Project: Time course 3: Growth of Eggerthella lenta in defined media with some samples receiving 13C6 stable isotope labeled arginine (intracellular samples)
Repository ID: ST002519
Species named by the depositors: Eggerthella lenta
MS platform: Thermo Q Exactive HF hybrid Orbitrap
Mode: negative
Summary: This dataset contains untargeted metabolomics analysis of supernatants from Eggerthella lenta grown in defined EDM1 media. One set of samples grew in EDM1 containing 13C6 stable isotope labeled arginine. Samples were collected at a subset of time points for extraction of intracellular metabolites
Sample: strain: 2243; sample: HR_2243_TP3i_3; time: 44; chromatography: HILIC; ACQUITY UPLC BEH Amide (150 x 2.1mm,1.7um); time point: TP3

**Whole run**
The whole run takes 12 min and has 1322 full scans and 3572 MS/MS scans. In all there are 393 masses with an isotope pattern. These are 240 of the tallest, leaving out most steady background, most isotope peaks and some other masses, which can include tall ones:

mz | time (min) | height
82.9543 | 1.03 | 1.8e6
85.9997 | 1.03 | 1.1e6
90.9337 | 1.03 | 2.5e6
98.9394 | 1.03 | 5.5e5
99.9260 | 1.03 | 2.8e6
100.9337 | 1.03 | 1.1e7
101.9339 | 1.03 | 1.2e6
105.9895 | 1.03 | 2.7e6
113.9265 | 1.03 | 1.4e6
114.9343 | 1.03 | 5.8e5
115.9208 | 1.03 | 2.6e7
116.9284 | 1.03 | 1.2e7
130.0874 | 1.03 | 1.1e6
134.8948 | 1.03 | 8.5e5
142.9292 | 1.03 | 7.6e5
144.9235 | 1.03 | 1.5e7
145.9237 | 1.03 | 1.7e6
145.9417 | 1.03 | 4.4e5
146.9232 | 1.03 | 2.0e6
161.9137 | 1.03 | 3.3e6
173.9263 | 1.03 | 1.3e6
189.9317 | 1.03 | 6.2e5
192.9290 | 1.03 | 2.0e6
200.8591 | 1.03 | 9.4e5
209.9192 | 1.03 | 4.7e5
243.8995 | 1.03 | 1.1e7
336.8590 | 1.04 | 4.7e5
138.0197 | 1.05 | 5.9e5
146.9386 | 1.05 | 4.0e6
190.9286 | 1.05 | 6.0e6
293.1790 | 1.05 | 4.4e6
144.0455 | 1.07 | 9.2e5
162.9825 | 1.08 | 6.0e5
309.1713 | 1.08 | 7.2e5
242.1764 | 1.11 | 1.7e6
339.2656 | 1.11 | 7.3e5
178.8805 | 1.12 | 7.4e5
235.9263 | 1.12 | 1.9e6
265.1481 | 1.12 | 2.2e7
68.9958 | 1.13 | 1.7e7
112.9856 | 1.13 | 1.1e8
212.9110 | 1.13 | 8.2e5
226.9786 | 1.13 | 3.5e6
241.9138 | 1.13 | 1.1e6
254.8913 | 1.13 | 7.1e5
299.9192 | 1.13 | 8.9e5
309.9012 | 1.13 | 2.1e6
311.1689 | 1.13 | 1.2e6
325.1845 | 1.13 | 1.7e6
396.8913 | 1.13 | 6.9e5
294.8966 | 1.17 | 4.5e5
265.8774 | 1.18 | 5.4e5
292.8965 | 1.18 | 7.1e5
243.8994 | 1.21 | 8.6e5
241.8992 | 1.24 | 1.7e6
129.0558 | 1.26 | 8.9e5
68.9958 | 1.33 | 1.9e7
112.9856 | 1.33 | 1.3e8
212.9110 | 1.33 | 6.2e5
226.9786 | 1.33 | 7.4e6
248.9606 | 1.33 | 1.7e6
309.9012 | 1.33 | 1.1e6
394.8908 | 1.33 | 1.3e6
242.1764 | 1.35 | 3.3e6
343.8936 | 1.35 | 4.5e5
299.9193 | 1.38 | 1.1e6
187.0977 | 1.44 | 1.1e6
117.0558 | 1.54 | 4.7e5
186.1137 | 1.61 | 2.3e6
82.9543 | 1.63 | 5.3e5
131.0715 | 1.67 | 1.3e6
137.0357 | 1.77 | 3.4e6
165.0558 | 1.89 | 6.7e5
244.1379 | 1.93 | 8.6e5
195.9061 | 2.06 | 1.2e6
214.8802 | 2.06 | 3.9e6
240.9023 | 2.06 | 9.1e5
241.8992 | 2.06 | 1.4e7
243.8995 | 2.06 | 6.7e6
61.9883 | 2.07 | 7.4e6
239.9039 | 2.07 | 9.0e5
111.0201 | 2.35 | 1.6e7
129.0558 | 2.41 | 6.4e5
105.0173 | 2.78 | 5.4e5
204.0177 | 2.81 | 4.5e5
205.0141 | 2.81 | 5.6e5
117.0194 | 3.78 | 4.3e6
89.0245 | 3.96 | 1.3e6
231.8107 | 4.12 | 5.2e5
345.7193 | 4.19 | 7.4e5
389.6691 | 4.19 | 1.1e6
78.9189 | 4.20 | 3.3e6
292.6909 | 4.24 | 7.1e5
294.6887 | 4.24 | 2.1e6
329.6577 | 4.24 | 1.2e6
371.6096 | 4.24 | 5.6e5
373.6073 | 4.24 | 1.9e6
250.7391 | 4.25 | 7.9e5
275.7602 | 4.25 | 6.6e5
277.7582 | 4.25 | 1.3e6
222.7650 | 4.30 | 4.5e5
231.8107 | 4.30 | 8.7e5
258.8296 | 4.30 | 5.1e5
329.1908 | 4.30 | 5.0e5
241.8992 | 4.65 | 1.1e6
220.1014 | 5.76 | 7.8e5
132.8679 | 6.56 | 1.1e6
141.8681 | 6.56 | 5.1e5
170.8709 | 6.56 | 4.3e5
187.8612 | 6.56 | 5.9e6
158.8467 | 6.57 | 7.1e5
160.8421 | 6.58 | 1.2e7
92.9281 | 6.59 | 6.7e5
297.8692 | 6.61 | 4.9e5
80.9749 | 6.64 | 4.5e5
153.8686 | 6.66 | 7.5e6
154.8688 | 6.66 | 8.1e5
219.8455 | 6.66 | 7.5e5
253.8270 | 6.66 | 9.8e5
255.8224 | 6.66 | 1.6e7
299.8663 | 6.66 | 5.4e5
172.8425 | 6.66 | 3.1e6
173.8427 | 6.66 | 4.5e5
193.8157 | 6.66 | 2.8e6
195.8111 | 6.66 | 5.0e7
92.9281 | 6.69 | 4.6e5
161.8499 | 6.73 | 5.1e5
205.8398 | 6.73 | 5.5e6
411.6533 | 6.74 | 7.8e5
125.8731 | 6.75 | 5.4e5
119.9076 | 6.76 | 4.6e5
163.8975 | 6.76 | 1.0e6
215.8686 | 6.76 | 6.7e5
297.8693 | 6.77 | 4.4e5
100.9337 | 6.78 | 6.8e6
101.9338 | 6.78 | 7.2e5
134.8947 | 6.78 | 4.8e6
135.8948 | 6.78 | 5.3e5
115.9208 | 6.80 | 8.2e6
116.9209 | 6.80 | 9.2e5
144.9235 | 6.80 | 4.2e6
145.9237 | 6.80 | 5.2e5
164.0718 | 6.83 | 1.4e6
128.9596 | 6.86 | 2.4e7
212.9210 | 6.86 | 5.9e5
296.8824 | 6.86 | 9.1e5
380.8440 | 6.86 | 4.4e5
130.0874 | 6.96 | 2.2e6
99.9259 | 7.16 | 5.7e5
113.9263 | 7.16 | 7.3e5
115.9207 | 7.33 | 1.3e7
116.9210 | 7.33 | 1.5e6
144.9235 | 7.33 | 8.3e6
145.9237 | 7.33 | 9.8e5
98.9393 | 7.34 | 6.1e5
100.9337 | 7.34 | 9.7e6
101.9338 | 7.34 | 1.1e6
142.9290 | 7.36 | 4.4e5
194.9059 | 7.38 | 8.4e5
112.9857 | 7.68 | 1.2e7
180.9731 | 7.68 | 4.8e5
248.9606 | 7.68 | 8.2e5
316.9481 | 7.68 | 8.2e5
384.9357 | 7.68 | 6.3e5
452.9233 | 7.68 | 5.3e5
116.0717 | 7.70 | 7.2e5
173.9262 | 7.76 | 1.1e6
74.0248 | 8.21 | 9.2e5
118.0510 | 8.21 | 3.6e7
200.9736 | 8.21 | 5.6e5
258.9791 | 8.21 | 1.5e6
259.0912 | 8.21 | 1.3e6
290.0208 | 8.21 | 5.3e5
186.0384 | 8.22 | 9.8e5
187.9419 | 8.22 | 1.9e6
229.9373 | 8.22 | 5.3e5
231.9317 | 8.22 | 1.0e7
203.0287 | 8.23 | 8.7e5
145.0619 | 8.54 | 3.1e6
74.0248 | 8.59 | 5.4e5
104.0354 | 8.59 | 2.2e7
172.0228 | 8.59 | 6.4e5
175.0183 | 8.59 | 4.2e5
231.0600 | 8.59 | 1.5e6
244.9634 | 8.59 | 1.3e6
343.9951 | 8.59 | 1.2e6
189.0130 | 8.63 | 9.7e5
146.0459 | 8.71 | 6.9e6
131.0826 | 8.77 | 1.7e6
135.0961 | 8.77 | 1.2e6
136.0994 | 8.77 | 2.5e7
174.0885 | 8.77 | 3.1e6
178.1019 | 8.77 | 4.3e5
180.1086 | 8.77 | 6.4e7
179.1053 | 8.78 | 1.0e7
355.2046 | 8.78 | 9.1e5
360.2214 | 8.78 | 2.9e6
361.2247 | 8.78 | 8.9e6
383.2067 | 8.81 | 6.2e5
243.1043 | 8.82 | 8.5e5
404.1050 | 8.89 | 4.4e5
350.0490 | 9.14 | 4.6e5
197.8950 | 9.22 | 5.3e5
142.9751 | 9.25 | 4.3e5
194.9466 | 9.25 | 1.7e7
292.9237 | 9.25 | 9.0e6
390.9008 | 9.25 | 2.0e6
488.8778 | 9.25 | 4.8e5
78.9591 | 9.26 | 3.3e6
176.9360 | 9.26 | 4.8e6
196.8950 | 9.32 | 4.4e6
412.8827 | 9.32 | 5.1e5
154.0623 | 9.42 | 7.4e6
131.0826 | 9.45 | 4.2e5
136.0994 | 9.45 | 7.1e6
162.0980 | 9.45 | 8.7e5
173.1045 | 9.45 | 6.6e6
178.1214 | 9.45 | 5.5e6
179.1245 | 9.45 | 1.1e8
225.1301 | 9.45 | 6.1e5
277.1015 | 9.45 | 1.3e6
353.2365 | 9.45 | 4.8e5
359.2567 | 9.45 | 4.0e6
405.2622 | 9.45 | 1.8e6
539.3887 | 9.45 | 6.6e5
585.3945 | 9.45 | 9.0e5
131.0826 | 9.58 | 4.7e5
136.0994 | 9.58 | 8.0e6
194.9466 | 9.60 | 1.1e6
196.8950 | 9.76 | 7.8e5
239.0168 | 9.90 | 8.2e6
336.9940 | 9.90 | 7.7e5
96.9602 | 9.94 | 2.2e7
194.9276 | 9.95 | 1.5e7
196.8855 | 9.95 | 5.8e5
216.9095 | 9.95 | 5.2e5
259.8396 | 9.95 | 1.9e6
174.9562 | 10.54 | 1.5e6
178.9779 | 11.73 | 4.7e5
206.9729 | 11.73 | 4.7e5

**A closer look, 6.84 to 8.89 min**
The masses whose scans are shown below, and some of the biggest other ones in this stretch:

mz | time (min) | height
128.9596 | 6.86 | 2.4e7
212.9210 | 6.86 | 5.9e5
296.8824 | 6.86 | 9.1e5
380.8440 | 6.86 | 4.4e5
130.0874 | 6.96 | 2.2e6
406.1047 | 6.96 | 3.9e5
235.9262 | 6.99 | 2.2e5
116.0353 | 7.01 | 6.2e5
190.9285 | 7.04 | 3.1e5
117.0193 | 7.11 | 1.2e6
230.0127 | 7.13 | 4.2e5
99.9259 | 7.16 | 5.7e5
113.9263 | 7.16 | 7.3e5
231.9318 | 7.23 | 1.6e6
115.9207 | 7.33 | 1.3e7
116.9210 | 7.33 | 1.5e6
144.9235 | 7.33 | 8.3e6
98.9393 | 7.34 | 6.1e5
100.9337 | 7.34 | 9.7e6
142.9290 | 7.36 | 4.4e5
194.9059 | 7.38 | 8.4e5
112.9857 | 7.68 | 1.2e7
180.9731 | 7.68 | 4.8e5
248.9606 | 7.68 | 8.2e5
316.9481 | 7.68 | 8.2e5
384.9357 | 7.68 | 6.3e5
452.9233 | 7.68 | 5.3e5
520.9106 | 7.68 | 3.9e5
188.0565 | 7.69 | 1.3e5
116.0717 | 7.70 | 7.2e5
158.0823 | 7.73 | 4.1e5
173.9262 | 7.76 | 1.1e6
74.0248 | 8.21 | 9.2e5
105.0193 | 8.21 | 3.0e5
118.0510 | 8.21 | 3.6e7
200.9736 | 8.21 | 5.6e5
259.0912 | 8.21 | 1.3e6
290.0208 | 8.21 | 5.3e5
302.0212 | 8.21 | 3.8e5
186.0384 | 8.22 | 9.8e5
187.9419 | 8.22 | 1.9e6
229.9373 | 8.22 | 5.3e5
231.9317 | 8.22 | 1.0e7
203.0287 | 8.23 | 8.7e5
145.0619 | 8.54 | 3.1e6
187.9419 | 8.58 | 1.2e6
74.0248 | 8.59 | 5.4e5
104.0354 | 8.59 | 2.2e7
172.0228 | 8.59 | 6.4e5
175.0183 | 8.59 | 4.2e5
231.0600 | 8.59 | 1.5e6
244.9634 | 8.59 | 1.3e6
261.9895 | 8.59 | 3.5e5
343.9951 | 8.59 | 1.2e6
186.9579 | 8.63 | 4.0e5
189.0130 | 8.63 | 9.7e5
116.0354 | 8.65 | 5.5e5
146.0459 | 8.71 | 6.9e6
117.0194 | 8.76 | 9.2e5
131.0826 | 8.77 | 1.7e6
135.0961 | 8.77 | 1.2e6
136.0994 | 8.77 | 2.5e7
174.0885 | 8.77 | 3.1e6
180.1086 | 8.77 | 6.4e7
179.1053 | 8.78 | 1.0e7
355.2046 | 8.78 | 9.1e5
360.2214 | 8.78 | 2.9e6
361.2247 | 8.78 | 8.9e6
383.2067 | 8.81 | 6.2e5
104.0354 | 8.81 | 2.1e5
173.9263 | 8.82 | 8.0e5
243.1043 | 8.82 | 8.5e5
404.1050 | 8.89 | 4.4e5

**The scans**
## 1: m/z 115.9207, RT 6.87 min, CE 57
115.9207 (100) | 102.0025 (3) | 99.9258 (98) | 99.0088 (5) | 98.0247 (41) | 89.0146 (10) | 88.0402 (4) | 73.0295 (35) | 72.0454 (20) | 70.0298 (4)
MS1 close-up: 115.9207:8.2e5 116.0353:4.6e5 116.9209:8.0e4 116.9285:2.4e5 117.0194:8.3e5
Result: Not annotated.

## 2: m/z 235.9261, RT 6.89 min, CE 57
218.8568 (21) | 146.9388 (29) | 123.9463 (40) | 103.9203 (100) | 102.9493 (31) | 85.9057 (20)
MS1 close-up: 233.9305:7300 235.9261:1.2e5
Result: Likely inorganic or metal-containing ion.

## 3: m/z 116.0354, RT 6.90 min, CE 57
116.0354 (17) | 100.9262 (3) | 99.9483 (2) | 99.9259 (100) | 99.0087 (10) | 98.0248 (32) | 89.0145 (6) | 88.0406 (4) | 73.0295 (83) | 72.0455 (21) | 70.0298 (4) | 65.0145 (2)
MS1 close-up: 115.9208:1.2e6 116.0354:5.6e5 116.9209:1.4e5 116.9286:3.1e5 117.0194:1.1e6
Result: Composition C4H6NO3-; not identified further. The spectrum may be mixed.
Fragment ions: 72.0455 = C3H6NO- loss of CO2; 73.0295 = C3H5O2- loss of HNCO; 98.0248 = C4H4NO2- loss of H2O; 99.0087 = C4H3O3- loss of NH3; 116.0354 = C4H6NO3- (precursor)

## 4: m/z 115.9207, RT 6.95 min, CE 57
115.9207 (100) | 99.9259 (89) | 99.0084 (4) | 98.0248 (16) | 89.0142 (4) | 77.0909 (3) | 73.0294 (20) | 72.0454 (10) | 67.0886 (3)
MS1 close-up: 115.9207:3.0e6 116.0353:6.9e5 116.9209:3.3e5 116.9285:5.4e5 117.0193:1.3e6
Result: No annotation.

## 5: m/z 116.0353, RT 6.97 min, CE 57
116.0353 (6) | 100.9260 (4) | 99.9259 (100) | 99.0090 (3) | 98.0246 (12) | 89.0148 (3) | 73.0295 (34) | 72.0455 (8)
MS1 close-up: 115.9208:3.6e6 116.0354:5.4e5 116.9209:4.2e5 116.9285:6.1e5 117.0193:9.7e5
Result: Composition C4H6NO3-; not identified further. The spectrum may be mixed.

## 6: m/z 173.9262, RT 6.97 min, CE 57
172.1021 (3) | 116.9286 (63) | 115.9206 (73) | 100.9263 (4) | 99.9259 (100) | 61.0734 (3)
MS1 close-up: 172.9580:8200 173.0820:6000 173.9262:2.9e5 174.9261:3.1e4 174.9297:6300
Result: Likely metal adduct ion.

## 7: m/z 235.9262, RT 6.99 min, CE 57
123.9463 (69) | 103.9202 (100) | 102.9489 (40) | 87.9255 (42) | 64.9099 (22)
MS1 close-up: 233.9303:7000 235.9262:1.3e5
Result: Likely inorganic or metal-containing ion.

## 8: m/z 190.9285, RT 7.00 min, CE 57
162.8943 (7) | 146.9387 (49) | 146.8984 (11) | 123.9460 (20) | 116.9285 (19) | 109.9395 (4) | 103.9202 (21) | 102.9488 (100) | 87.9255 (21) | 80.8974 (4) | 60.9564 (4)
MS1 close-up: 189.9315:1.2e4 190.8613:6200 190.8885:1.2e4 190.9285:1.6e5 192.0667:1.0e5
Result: Likely inorganic or metal-containing ion.

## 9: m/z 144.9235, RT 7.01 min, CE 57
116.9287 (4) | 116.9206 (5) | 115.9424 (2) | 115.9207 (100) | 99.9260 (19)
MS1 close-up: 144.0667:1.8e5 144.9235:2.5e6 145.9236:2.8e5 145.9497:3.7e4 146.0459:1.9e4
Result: Likely inorganic or metal-containing ion.

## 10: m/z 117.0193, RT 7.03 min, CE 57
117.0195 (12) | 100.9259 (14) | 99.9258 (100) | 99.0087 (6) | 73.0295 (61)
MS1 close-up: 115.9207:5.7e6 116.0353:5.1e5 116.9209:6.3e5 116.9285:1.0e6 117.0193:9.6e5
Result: [M-H]- of C4H6O4, probably Succinic acid, O=C(O)CCC(=O)O. The spectrum may be mixed.

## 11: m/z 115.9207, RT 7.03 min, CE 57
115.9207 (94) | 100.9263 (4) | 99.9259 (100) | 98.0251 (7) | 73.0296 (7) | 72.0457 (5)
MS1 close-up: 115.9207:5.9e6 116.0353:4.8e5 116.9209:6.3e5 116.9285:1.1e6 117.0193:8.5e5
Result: Unassigned.

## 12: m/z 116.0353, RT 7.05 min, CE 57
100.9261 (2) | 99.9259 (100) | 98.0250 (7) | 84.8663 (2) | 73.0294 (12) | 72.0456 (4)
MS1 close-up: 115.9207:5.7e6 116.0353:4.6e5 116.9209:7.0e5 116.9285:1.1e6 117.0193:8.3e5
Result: Composition C4H6NO3-; not identified further. Much of the strong signal is not assigned to this ion. The spectrum may be mixed.

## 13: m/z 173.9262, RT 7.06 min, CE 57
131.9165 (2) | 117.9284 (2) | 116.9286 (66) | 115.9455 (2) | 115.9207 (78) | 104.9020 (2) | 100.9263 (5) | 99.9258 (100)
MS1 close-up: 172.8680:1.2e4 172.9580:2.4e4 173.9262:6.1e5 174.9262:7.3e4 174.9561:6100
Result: Likely metal adduct ion.

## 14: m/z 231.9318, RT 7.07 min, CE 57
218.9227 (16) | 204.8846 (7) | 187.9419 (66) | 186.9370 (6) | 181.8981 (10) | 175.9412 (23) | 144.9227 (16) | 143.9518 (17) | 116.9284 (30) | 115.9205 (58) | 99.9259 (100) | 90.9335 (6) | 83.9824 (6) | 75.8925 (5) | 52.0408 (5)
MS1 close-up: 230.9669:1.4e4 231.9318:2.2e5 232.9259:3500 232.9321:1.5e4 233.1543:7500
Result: Likely inorganic or metal-containing ion.

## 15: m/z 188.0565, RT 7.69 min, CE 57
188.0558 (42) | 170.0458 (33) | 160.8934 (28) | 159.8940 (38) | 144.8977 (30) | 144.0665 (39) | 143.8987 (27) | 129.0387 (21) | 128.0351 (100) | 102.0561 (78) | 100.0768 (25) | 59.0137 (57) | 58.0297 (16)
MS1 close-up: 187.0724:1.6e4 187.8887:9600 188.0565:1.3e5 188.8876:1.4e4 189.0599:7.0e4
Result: Tentative: N-acetyl-dl-glutamic acid (C7H11NO5, [M-H]-), CC(=O)NC(CCC(=O)O)C(=O)O, or a close isomer.
Fragment ions: 58.0297 = C2H4NO- loss of C5H6O4; 59.0137 = C2H3O2- loss of C5H7NO3; 100.0768 = C5H10NO- loss of C2O4; 102.0561 = C4H8NO2- loss of C3H2O3; 128.0351 = C5H6NO3- loss of C2H4O2; 144.0665 = C6H10NO3- loss of CO2; 170.0458 = C7H8NO4- loss of H2O; 188.0558 = C7H10NO5- (precursor)

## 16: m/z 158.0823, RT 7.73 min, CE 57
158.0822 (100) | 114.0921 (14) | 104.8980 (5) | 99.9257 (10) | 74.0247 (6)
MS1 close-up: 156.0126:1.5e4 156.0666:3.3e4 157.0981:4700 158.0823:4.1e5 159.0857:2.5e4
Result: Likely formula C7H13NO3 ([M-H]-, ion C7H12NO3-).
Ranked candidates for C7H13NO3 [M-H]-: 2-methylbutyrylglycine, CCC(C)C(=O)NCC(=O)O, p=0.10; Gly-C5:0, CCCCC(=O)NCC(=O)O, p=0.10; Isovalerylglycine, CC(C)CC(=O)NCC(=O)O, p=0.09; none of these, p=0.71
Fragment ions: 74.0247 = C2H4NO2- loss of C5H8O; 114.0921 = C6H12NO- loss of CO2; 158.0822 = C7H12NO3- (precursor)

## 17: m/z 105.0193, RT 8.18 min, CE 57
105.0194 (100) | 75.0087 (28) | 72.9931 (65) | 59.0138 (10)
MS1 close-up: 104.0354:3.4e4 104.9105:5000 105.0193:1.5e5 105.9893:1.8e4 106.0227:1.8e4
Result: Composition C3H5O4-; not identified further.
Fragment ions: 59.0138 = C2H3O2- loss of CH2O2; 72.9931 = C2HO3- loss of CH4O; 75.0087 = C2H3O3- loss of CH2O; 105.0194 = C3H5O4- (precursor)

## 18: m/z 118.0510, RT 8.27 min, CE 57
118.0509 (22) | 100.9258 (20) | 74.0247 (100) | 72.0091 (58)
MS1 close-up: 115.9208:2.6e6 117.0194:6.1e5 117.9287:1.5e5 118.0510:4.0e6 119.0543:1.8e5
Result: [M-H]- of C4H9NO3: threonine, CC(O)C(N)C(=O)O.
Ranked candidates for C4H9NO3 [M-H]-: threonine, CC(O)C(N)C(=O)O, p=0.93; none of these, p=0.07
Fragment ions: 72.0091 = C2H2NO2- loss of C2H6O; 74.0247 = C2H4NO2- glycinate; 118.0509 = C4H8NO3- (precursor)

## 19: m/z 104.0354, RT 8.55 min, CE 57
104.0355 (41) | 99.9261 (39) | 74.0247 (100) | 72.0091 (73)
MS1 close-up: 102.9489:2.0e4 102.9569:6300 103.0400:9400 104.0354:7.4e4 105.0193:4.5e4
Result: [M-H]- of C3H7NO3: SERINE, NC(CO)C(=O)O. Class: Carboxylic acids and derivatives.
Ranked candidates for C3H7NO3 [M-H]-: SERINE, NC(CO)C(=O)O, p=0.92; none of these, p=0.08
Fragment ions: 72.0091 = C2H2NO2- loss of CH4O; 74.0247 = C2H4NO2- glycinate; 104.0355 = C3H6NO3- (precursor)

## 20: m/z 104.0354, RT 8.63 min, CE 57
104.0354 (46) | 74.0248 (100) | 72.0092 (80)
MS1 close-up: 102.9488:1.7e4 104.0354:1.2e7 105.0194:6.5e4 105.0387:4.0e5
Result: Likely formula C3H7NO3 ([M-H]-, ion C3H6NO3-).
Ranked candidates for C3H7NO3 [M-H]-: SERINE, NC(CO)C(=O)O, p=0.48; 2,3-dihydroxypropanamide, NC(=O)C(O)CO, p=0.09; none of these, p=0.43
Fragment ions: 72.0092 = C2H2NO2- loss of CH4O; 74.0248 = C2H4NO2- loss of CH2O; 104.0354 = C3H6NO3- (precursor)

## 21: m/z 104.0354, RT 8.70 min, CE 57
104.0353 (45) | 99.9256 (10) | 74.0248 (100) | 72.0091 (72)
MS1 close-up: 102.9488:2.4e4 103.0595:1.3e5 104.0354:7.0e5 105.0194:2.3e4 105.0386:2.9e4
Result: [M-H]- of C3H7NO3: SERINE, NC(CO)C(=O)O.
Ranked candidates for C3H7NO3 [M-H]-: SERINE, NC(CO)C(=O)O, p=0.92; none of these, p=0.08
Fragment ions: 72.0091 = C2H2NO2- loss of CH4O; 74.0248 = C2H4NO2- glycinate; 104.0353 = C3H6NO3- (precursor)

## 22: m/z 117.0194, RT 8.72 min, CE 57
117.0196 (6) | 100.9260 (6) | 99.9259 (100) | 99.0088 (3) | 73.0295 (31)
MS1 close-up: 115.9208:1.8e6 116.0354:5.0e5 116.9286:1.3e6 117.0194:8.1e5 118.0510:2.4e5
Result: [M-H]- of C4H6O4, probably Succinic acid, O=C(O)CCC(=O)O. The spectrum may be mixed.

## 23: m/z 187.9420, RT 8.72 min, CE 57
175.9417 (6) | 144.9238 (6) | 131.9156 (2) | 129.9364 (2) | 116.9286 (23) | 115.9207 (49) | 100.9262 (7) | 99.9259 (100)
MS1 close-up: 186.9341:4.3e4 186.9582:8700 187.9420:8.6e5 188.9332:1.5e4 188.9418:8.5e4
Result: Likely inorganic or metal-containing ion.

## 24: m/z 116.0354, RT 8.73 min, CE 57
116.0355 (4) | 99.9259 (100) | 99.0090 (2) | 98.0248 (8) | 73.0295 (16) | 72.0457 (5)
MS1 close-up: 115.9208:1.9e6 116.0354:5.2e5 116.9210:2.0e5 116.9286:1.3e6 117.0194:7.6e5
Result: Composition C4H6NO3-; not identified further. Much of the strong signal is not assigned to this ion. The spectrum may be mixed.

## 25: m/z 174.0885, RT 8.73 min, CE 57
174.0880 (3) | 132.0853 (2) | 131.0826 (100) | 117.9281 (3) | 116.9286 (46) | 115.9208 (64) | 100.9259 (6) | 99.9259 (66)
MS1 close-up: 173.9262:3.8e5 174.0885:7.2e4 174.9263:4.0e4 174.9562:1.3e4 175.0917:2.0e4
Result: Neutral losses: HNCO to 131.0826. The spectrum may be mixed.

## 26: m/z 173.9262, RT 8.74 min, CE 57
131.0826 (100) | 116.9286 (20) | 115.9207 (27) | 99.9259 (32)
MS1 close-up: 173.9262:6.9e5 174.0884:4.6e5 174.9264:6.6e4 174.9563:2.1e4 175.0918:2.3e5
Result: Neutral losses: C2H2O3 to 99.9259.

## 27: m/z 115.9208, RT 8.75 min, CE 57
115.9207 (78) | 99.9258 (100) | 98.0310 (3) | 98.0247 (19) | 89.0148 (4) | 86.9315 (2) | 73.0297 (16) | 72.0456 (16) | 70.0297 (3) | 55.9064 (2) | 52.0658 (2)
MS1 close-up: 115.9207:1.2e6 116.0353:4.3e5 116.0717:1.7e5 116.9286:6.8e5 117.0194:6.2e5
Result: No annotation.

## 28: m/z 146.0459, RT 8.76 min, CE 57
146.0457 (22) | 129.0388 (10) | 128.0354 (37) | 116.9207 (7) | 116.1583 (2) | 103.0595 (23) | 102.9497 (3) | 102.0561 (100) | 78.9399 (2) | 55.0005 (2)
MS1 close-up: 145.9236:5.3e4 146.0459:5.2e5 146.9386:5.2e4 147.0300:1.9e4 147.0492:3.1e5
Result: Neutral losses: H2O to 128.0354, CO2 to 102.0561.

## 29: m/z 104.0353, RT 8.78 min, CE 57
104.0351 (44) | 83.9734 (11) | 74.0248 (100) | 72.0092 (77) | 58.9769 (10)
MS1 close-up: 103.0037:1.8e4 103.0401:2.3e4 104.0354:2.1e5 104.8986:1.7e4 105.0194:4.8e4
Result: Likely formula C3H7NO3 ([M-H]-, ion C3H6NO3-).
Ranked candidates for C3H7NO3 [M-H]-: SERINE, NC(CO)C(=O)O, p=0.15; 2,3-dihydroxypropanamide, NC(=O)C(O)CO, p=0.05; none of these, p=0.80
Fragment ions: 72.0092 = C2H2NO2- loss of CH4O; 74.0248 = C2H4NO2- loss of CH2O; 104.0351 = C3H6NO3- (precursor)

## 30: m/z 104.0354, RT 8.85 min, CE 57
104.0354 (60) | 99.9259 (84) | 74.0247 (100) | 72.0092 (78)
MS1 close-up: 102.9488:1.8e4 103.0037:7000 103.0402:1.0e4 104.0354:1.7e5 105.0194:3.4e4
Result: [M-H]- of C3H7NO3: SERINE, NC(CO)C(=O)O. Class: Carboxylic acids and derivatives.
Ranked candidates for C3H7NO3 [M-H]-: SERINE, NC(CO)C(=O)O, p=0.92; none of these, p=0.08
Fragment ions: 72.0092 = C2H2NO2- loss of CH4O; 74.0247 = C2H4NO2- glycinate; 104.0354 = C3H6NO3- (precursor)

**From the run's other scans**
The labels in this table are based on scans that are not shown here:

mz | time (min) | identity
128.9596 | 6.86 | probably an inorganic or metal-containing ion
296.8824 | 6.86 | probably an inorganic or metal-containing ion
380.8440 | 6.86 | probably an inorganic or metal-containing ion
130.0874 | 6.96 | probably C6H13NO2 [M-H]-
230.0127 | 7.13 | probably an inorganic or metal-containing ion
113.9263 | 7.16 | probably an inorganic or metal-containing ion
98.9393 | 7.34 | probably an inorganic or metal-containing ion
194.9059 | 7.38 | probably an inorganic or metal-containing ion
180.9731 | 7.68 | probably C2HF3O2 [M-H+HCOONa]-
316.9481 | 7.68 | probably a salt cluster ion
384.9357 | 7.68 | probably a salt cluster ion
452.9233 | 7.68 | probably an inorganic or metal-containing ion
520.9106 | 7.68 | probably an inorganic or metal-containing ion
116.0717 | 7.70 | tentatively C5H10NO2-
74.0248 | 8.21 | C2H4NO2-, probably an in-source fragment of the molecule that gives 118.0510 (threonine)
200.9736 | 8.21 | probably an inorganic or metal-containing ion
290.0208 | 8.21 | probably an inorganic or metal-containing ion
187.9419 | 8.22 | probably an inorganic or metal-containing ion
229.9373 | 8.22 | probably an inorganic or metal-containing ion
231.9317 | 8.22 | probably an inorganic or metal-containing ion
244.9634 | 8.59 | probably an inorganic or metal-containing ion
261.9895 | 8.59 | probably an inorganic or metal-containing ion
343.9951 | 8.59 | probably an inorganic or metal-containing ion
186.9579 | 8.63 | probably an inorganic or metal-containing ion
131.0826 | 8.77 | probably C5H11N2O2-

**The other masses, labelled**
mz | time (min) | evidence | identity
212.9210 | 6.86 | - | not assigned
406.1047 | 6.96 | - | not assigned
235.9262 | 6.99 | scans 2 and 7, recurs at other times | probably an inorganic or metal-containing ion (perhaps background, or a peak's tail)
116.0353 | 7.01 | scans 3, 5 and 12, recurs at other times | C4H6NO3- (the spectrum may be mixed) (perhaps background, or a peak's tail)
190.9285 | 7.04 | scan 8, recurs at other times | probably an inorganic or metal-containing ion (perhaps background, or a peak's tail)
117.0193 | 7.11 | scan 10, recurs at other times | likely Succinic acid, C4H6O4 [M-H]- (the spectrum may be mixed) (perhaps background, or a peak's tail)
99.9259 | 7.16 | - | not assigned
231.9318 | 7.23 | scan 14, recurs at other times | probably an inorganic or metal-containing ion (perhaps background, or a peak's tail)
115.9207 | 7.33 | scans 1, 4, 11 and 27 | not assigned
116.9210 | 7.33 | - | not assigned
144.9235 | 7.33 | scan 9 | probably an inorganic or metal-containing ion
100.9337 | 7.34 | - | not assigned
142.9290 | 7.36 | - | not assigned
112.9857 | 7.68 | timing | probably [M-H]- of the molecule that gives 180.9731 (C2HF3O2)
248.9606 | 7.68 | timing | probably [2M+Na-2H]- of the molecule that gives 180.9731 (C2HF3O2)
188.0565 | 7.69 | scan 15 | tentatively N-acetyl-dl-glutamic acid or an isomer, C7H11NO5 [M-H]-
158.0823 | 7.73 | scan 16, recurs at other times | probably C7H13NO3 [M-H]- (perhaps background, or a peak's tail)
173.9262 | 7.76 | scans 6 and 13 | probably a metal adduct ion
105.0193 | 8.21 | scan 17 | C3H5O4-
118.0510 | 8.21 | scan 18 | threonine, C4H9NO3 [M-H]-
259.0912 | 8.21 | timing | probably [2M+Na-2H]- of the molecule that gives 118.0510 (threonine)
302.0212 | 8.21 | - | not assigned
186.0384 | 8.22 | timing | probably [M-H+HCOONa]- of the molecule that gives 118.0510 (threonine)
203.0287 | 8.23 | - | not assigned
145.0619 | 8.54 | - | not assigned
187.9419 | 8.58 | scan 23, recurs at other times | probably an inorganic or metal-containing ion (perhaps background, or a peak's tail)
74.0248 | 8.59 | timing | probably an in-source fragment of the molecule that gives 104.0354 (SERINE)
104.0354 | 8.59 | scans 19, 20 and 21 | SERINE, C3H7NO3 [M-H]-
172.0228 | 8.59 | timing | probably [M-H+HCOONa]- of the molecule that gives 104.0354 (SERINE)
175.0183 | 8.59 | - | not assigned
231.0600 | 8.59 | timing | probably [2M+Na-2H]- of the molecule that gives 104.0354 (SERINE)
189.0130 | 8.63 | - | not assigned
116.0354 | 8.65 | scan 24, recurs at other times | probably C4H6NO3- (the spectrum may be mixed) (perhaps background, or a peak's tail)
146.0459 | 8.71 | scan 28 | not assigned
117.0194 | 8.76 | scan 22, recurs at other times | likely Succinic acid, C4H6O4 [M-H]- (the spectrum may be mixed) (perhaps background, or a peak's tail)
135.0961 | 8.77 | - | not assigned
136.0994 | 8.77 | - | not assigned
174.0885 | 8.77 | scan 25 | not assigned
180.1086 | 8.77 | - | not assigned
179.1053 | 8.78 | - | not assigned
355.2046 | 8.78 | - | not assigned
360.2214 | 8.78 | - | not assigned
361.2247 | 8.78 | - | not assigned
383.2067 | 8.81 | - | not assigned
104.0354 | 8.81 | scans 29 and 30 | SERINE, C3H7NO3 [M-H]-
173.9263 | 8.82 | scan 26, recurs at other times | not assigned (perhaps background, or a peak's tail)
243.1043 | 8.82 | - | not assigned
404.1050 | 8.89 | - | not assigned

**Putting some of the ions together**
- At 7.68 min, 3 masses probably come from one molecule, C2HF3O2: 180.9731 [M-H+HCOONa]-, 112.9857 [M-H]- and 248.9606 [2M+Na-2H]-.
- At 8.21 min, 4 masses probably come from one molecule, threonine (C4H9NO3): 118.0510 [M-H]-, 186.0384 [M-H+HCOONa]-, 259.0912 [2M+Na-2H]- and 74.0248 fragment.
- At 8.59 min, 4 masses probably come from one molecule, SERINE (C3H7NO3): 104.0354 [M-H]-, 172.0228 [M-H+HCOONa]-, 231.0600 [2M+Na-2H]- and 74.0248 fragment.